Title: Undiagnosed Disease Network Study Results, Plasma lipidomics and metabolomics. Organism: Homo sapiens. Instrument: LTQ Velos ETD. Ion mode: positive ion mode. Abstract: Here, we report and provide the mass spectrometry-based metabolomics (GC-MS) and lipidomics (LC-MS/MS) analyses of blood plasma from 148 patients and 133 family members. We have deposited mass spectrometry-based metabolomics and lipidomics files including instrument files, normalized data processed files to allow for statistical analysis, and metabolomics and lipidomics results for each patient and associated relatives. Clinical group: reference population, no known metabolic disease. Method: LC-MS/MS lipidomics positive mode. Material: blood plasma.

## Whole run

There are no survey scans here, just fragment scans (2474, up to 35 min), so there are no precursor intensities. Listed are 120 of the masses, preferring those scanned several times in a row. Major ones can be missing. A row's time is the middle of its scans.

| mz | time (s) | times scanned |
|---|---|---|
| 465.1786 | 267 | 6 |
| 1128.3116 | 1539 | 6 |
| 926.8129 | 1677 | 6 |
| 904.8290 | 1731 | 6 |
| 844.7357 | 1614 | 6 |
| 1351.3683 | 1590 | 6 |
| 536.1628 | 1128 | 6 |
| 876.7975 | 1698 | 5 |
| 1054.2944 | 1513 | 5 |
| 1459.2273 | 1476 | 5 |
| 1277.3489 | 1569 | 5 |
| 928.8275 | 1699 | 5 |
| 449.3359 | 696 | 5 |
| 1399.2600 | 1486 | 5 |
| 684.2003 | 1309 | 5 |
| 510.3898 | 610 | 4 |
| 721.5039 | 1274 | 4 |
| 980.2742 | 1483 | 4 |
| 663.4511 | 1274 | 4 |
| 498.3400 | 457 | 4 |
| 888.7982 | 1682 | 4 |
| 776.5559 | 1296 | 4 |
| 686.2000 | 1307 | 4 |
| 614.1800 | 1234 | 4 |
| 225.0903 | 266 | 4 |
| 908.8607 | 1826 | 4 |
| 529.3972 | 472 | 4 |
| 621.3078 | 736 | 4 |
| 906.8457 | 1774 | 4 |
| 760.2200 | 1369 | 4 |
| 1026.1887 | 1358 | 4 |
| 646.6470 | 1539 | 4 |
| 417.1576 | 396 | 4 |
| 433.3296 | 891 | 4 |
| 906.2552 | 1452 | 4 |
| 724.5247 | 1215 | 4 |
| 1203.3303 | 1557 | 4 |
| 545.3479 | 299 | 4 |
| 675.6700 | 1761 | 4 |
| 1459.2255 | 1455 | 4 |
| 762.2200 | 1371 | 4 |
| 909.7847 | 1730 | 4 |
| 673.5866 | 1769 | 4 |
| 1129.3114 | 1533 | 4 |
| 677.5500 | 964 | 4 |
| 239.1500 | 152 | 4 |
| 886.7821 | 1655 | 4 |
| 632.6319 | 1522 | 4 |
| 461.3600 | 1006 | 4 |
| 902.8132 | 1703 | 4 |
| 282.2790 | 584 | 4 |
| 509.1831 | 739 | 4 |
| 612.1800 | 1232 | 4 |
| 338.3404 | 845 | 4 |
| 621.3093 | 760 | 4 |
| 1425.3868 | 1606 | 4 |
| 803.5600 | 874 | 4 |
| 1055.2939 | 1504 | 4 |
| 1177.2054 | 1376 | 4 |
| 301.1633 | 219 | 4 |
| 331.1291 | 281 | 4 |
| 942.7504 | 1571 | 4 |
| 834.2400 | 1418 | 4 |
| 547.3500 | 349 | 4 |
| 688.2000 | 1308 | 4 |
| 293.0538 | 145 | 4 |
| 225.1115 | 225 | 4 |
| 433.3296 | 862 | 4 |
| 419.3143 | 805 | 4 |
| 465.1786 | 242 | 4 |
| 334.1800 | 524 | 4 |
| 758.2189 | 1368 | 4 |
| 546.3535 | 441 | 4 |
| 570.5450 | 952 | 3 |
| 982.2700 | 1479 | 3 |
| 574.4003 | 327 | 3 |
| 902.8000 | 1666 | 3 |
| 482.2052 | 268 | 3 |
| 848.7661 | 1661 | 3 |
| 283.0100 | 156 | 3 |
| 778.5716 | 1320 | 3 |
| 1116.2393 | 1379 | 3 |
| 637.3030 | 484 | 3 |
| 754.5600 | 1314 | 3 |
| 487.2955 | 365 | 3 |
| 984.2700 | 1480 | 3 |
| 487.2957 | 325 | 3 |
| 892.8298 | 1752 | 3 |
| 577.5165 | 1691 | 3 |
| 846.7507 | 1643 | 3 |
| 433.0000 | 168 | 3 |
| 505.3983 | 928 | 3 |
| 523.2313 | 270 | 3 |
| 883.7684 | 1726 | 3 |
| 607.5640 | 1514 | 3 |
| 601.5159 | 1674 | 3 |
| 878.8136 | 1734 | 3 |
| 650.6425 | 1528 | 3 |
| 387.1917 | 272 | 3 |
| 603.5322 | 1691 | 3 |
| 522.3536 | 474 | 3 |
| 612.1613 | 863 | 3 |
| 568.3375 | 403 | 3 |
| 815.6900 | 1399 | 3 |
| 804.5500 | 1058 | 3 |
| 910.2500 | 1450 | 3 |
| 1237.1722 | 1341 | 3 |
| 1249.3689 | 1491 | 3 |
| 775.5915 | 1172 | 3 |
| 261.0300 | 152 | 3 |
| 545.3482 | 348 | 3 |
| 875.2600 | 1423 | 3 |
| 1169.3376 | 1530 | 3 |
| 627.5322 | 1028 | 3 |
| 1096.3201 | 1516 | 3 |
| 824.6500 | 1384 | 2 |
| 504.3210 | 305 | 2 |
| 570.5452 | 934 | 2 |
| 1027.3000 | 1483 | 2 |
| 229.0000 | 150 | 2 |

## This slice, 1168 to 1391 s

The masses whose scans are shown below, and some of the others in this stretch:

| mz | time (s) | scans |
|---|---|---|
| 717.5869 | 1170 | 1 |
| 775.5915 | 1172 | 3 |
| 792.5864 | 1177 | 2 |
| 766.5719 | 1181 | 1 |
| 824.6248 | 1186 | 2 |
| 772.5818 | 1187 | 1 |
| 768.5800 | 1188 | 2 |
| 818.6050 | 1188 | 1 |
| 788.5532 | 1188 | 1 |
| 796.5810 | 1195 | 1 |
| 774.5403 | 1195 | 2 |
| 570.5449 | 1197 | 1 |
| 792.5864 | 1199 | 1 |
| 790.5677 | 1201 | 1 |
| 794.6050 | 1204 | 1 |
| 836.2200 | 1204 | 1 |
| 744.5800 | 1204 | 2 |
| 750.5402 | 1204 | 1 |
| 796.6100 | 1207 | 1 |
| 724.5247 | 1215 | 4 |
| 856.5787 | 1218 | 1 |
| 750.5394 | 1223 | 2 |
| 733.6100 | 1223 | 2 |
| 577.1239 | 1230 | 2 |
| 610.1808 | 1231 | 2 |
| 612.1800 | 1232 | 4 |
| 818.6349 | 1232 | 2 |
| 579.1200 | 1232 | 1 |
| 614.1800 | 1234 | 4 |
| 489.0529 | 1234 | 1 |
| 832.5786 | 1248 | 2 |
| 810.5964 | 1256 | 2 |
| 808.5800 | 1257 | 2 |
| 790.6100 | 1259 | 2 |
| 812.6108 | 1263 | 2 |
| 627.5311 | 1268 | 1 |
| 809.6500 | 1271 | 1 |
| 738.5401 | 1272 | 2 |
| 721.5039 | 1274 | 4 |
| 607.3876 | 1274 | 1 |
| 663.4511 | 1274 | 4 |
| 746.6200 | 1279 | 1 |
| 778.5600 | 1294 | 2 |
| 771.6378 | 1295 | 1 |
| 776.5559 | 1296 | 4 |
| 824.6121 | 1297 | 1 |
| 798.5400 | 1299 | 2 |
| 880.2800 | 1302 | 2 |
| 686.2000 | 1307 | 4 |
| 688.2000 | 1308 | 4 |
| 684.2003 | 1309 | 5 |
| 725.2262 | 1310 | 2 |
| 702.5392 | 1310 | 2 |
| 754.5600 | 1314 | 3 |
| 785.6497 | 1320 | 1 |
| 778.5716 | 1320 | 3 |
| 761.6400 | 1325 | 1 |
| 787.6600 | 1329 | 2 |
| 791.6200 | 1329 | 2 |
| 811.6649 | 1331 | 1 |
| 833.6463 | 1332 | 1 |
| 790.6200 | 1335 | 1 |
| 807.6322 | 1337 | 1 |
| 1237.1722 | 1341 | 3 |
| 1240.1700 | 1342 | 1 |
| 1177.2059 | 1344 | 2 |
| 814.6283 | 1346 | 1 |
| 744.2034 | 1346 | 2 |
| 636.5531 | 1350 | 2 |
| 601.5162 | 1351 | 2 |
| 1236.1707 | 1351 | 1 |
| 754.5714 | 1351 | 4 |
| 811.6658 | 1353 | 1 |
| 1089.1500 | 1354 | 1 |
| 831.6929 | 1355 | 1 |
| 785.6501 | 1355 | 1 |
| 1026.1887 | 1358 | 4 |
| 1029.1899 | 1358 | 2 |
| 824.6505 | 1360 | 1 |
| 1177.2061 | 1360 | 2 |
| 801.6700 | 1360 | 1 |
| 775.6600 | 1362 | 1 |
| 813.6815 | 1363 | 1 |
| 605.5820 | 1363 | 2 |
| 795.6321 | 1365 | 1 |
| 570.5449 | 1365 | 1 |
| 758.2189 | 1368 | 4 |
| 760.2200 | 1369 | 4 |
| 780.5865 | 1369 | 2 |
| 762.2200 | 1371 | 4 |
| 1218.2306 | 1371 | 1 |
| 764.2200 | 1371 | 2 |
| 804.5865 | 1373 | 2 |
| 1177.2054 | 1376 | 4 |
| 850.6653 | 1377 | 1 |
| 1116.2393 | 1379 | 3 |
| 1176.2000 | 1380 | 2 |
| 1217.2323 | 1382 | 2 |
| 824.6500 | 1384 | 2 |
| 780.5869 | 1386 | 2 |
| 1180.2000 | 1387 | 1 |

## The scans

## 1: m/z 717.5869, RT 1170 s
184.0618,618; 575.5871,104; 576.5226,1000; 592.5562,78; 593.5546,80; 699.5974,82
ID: C40H82N2O6P+; most likely C40H81N2O6P as [M+H]+. No structure assigned. This scan alone may not settle the call.
Peaks: 575.5871 = C38H75N2O+

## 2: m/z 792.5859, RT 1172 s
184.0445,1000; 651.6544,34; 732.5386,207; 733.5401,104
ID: Ion formula probably C46H83NO7P+.

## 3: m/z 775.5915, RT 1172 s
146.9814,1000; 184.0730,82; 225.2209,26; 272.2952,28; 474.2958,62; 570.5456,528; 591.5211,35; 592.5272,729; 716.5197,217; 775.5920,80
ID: Ion formula probably C42H84N2O8P+. This scan alone may not settle the call.
Peaks: 184.0730 = C5H15NO4P+; 474.2958 = C24H45NO6P+; 570.5456 = C35H72NO4+; 592.5272 = C37H70NO4+; 716.5197 = C39H75NO8P+; 775.5920 = precursor

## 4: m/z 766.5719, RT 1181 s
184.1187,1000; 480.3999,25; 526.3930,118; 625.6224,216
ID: The ion is C44H81NO7P+. This scan alone may not settle the call. Much of the strong signal is not assigned to this ion.

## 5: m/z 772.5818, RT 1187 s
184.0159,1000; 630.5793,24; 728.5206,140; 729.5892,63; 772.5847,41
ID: Ion formula probably C43H83NO8P+.
Peaks: 184.0159 = C7H7NO3P+; 728.5206 = C40H75NO8P+; 772.5847 = precursor

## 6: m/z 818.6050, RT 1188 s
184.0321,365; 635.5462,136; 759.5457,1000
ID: Ion formula probably C48H85NO7P+. This scan alone may not settle the call. Much of the strong signal is not assigned to this ion.

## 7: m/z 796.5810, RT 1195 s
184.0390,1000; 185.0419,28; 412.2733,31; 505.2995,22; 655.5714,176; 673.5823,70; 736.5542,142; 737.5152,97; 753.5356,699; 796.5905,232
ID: Ion formula probably C45H83NO8P+. This scan alone may not settle the call.

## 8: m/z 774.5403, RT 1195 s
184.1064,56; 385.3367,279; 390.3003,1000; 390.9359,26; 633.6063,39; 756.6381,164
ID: Ion formula probably C45H77NO7P+. This scan alone may not settle the call.
Peaks: 390.3003 = C24H40NO3+

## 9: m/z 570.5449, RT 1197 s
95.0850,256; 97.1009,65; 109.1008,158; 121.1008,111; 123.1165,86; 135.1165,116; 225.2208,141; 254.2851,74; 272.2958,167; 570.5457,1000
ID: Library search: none. No formula scored well. By mass alone: 135.1165 C10H15+, 123.1165 C9H15+, 121.1008 C9H13+, 109.1008 C8H13+, 97.1009 C7H13+, 95.0850 C7H11+.

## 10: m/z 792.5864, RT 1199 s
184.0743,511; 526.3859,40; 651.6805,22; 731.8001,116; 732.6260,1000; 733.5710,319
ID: Ion formula probably C46H83NO7P+. This scan alone may not settle the call. Much of the strong signal is not assigned to this ion.

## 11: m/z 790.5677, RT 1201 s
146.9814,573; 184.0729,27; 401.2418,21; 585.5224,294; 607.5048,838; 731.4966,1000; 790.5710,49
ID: C44H82NNaO7P+; most likely C44H82NO7P as [M+Na]+. No structure assigned. Likely class: Glycerophospholipids.
Peaks: 146.9814 = C2H5NaO4P+; 585.5224 = C39H69O3+; 731.4966 = C41H73NaO7P+; 790.5710 = precursor

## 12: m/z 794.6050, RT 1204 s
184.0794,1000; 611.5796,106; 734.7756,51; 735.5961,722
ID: Ion formula probably C46H85NO7P+. This scan alone may not settle the call. Much of the strong signal is not assigned to this ion.

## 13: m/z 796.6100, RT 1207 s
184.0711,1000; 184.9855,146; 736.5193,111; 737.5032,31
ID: Ion formula probably C46H85NO7P+. What was isolated is the M+2 isotope of that ion.

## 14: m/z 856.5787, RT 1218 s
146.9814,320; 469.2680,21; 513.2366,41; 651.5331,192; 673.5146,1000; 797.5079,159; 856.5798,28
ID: Tentatively the lipid PC 40:6 (C48H84NO8P, [M+Na]+).
Peaks: 146.9814 = C2H5NaO4P+; 513.2366 = C27H39NaO6P+; 651.5331 = C43H71O4+; 797.5079 = C45H75NaO8P+; 856.5798 = precursor

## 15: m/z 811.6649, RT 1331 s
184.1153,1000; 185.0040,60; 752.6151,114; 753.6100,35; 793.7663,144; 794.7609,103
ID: Ion formula probably C47H92N2O6P+. This scan alone may not settle the call. Much of the strong signal is not assigned to this ion.

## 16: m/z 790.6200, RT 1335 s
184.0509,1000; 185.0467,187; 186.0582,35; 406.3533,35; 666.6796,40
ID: Tentatively the lipid PC 36:1 (C44H86NO8P, [M+H]+). What was isolated is the M+2 isotope of that ion.

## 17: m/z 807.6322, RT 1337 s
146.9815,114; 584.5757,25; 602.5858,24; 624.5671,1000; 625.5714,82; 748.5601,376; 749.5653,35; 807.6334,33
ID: Tentatively the lipid SM 40:2;O2 (C45H89N2O6P, [M+Na]+).
Peaks: 146.9815 = C2H5NaO4P+; 624.5671 = C40H75NNaO2+; 748.5601 = C42H80NNaO6P+; 807.6334 = precursor

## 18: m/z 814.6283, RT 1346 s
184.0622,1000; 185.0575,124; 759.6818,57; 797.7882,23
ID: Ion formula probably C46H89NO8P+.

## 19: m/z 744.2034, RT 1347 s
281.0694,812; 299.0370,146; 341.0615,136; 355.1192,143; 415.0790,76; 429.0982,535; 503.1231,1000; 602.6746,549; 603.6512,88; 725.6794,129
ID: Reads as siloxane background ion. This scan alone may not settle the call.

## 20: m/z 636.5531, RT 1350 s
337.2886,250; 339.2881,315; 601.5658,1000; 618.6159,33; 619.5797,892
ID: Ion formula probably C39H74NO5+. Much of the strong signal is not assigned to this ion.

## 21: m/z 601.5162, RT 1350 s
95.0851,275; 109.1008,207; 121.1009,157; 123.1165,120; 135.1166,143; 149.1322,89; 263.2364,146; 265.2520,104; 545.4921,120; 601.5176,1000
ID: Ion formula probably C39H69O4+.
Peaks: 95.0851 = C7H11+; 109.1008 = C8H13+; 121.1009 = C9H13+; 123.1165 = C9H15+; 135.1166 = C10H15+; 149.1322 = C11H17+; 263.2364 = C18H31O+; 265.2520 = C18H33O+; 545.4921 = C36H65O3+; 601.5176 = precursor

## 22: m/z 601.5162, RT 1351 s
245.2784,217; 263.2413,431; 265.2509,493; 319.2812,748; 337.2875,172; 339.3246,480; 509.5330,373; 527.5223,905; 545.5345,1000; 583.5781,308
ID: Ion formula probably C39H69O4+.

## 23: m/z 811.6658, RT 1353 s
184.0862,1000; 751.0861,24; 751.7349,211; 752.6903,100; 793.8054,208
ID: Likely the lipid SM 42:3;O2 (C47H91N2O6P, [M+H]+). This scan alone may not settle the call.

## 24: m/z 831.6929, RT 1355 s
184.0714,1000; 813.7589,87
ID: Ion formula probably C47H96N2O7P+.

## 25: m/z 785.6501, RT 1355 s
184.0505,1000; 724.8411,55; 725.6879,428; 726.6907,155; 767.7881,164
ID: Tentatively the lipid SM 40:2;O2 (C45H89N2O6P, [M+H]+).
Peaks: 184.0505 = C12H8O2+•

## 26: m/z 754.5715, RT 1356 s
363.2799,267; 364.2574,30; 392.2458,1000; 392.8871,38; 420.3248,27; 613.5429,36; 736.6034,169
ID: Ion formula probably C43H81NO7P+. Likely class: Glycerophospholipids.
Peaks: 392.2458 = C23H37O3P+•

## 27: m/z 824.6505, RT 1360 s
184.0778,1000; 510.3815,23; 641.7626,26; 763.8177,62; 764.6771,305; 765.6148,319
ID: Ion formula probably C48H91NO7P+. Much of the strong signal is not assigned to this ion.

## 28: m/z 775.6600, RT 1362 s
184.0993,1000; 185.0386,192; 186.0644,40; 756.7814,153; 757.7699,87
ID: Tentatively the lipid PE-Cer 42:1;O2 (C44H89N2O6P, [M+H]+). What was isolated is the M+2 isotope of that ion.

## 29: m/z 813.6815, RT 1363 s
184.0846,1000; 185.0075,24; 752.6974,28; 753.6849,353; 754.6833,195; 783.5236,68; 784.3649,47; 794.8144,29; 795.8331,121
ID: Tentatively the lipid SM 42:2;O2 (C47H93N2O6P, [M+H]+).
Peaks: 754.6833 = C46H93NO4P+

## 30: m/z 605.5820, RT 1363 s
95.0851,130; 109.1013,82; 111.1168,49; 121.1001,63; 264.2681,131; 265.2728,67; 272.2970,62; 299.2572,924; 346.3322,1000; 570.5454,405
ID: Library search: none. No formula scored well. Precursor loses H2O + NH3 to 570.5454. By mass alone: 109.1013 C8H13+, 95.0851 C7H11+.

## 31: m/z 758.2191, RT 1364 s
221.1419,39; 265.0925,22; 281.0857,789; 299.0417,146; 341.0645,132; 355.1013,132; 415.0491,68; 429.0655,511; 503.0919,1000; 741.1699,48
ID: Reads as siloxane background ion. This scan alone may not settle the call.

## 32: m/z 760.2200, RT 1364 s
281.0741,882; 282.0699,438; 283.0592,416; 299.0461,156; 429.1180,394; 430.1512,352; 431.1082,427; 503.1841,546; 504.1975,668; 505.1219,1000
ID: Reads as siloxane background ion. This scan alone may not settle the call.

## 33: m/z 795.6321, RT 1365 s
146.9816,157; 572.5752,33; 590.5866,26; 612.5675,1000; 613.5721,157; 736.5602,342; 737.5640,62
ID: C44H89N2NaO6P+; most likely C44H89N2O6P as [M+Na]+. No structure assigned. Likely class: Sphingolipids.
Peaks: 146.9816 = C2H5NaO4P+; 736.5602 = C41H80NNaO6P+

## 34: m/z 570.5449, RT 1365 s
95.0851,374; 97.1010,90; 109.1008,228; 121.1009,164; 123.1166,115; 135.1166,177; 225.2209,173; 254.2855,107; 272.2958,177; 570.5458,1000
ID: Ion formula probably C35H72NO4+. This scan alone may not settle the call.
Peaks: 95.0851 = C7H11+; 97.1010 = C7H13+; 109.1008 = C8H13+; 121.1009 = C9H13+; 123.1166 = C9H15+; 135.1166 = C10H15+; 225.2209 = C15H29O+; 570.5458 = precursor

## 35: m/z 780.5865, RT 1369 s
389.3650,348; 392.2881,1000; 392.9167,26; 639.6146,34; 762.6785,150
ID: The ion is C45H83NO7P+. This scan alone may not settle the call. Much of the strong signal is not assigned to this ion.

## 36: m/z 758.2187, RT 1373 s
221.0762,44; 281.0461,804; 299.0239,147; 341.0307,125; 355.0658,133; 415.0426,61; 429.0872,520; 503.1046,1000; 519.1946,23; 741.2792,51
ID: Reads as siloxane background ion.

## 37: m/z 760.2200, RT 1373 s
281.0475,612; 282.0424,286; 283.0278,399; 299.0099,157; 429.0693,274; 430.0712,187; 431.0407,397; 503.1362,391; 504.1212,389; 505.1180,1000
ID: Reads as siloxane background ion. This scan alone may not settle the call.

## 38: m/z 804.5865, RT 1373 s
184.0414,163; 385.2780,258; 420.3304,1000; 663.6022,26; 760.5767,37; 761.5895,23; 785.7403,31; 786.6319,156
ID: The ion is C47H83NO7P+. This scan alone may not settle the call.

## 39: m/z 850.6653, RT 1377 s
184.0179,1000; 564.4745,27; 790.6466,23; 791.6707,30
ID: Ion formula probably C50H93NO7P+. Much of the strong signal is not assigned to this ion.

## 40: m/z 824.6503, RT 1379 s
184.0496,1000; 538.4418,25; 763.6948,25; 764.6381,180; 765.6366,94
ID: Tentatively the lipid PC 40:2 (C48H92NO8P, [M+H-H2O]+). This scan alone may not settle the call.

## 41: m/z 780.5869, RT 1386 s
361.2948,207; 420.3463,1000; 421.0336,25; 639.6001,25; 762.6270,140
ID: Likely the lipid PE 40:3 (C45H84NO8P, [M+H-H2O]+). This scan alone may not settle the call.
Peaks: 420.3463 = C26H46NO3+

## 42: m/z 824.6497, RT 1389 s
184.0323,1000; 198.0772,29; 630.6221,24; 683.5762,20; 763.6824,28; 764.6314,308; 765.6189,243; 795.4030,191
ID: Ion formula probably C48H91NO7P+. This scan alone may not settle the call.

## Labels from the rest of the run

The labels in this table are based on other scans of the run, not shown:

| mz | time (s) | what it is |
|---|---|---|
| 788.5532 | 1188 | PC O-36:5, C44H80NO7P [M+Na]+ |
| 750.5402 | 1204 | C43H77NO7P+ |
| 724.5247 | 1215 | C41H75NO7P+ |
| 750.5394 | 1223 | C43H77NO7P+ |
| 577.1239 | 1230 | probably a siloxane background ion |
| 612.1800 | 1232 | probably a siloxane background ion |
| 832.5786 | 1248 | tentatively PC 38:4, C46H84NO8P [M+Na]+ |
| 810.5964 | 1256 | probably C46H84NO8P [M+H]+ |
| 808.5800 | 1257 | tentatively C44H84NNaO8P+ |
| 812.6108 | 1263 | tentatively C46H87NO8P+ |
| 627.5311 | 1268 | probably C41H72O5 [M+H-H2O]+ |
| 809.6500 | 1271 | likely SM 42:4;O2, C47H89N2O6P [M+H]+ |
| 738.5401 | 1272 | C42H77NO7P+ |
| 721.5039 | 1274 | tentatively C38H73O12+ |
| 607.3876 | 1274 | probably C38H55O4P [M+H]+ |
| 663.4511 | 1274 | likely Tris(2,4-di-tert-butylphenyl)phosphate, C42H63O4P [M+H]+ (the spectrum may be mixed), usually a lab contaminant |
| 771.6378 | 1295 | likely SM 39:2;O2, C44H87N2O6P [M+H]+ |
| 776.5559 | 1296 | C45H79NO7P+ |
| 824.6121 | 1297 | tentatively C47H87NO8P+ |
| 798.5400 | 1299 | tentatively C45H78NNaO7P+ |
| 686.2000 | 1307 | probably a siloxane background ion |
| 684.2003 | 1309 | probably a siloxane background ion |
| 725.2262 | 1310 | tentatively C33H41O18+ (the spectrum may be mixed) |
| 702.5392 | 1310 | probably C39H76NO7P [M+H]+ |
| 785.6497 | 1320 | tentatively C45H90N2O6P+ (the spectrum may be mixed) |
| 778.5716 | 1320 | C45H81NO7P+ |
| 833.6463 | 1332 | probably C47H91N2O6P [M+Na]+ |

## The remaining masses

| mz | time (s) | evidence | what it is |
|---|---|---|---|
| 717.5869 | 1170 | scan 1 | probably C40H81N2O6P [M+H]+ |
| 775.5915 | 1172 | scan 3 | tentatively C42H84N2O8P+ |
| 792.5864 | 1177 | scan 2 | tentatively C46H83NO7P+ |
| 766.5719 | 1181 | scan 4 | probably C44H81NO7P+ (the spectrum may be mixed) |
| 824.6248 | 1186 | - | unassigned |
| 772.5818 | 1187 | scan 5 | tentatively C43H83NO8P+ |
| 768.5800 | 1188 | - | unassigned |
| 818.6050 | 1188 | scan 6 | tentatively C48H85NO7P+ (the spectrum may be mixed) |
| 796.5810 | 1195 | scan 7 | tentatively C45H83NO8P+ |
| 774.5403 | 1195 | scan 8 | tentatively C45H77NO7P+ |
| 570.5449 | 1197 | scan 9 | unassigned |
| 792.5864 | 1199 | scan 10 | tentatively C46H83NO7P+ (the spectrum may be mixed) |
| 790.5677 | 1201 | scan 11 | probably C44H82NO7P [M+Na]+ |
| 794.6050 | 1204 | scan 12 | tentatively C46H85NO7P+ (the spectrum may be mixed) |
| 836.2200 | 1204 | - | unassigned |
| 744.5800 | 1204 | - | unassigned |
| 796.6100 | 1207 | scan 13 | perhaps an isotope peak of C46H85NO7P+ |
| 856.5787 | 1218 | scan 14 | tentatively PC 40:6, C48H84NO8P [M+Na]+ |
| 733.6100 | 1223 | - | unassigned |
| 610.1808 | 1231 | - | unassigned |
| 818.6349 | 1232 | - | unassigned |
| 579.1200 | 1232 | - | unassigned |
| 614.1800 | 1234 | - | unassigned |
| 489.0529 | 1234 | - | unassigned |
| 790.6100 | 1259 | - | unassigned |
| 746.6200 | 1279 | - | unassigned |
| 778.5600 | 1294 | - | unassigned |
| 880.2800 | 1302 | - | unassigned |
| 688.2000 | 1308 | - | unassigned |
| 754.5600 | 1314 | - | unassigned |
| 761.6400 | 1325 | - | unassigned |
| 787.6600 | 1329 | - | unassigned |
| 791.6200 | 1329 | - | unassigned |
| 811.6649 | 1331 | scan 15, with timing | probably [M+H]+ of the molecule that gives 833.6463 (C47H91N2O6P) |
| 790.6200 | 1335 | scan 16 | perhaps an isotope peak of C44H87NO8P+ |
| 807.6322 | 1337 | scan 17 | tentatively SM 40:2;O2, C45H89N2O6P [M+Na]+ |
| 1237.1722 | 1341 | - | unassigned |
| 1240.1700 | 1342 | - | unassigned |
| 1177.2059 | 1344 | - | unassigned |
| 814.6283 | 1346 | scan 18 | tentatively C46H89NO8P+ |
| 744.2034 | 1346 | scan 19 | probably a siloxane background ion |
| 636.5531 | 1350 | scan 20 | tentatively C39H74NO5+ (the spectrum may be mixed) |
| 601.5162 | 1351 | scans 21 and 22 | tentatively C39H69O4+ |
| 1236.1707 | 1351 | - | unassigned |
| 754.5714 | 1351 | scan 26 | tentatively C43H81NO7P+ |
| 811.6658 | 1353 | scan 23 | likely SM 42:3;O2, C47H91N2O6P [M+H]+ |
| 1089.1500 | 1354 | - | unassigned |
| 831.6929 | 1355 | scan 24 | tentatively C47H96N2O7P+ |
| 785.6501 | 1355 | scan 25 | tentatively SM 40:2;O2, C45H89N2O6P [M+H]+ |
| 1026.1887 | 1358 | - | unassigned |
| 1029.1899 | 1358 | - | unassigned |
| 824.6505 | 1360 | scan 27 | tentatively C48H91NO7P+ (the spectrum may be mixed) |
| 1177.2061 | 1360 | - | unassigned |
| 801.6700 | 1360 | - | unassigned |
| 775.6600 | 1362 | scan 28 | perhaps an isotope peak of C44H90N2O6P+ |
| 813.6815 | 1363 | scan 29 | tentatively SM 42:2;O2, C47H93N2O6P [M+H]+ |
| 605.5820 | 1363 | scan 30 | unassigned |
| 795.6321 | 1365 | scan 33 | probably C44H89N2O6P [M+Na]+ |
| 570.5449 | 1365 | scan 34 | tentatively C35H72NO4+ |
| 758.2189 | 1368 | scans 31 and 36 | probably a siloxane background ion |
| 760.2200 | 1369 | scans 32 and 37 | probably a siloxane background ion |
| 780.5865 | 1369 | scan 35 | probably C45H83NO7P+ (the spectrum may be mixed) |
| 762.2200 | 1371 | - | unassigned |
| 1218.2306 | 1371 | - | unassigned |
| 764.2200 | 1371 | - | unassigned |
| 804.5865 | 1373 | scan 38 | probably C47H83NO7P+ |
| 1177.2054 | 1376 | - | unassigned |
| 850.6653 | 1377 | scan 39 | tentatively C50H93NO7P+ (the spectrum may be mixed) |
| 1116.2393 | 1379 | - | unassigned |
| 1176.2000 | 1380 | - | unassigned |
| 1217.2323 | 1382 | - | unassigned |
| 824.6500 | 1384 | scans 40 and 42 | tentatively PC 40:2, C48H92NO8P [M+H-H2O]+ |
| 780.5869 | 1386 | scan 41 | likely PE 40:3, C45H84NO8P [M+H-H2O]+ |
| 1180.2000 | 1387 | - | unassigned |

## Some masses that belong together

- At 1332 s, 2 masses probably come from one molecule, C47H91N2O6P: 833.6463 [M+Na]+ and 811.6649 [M+H]+.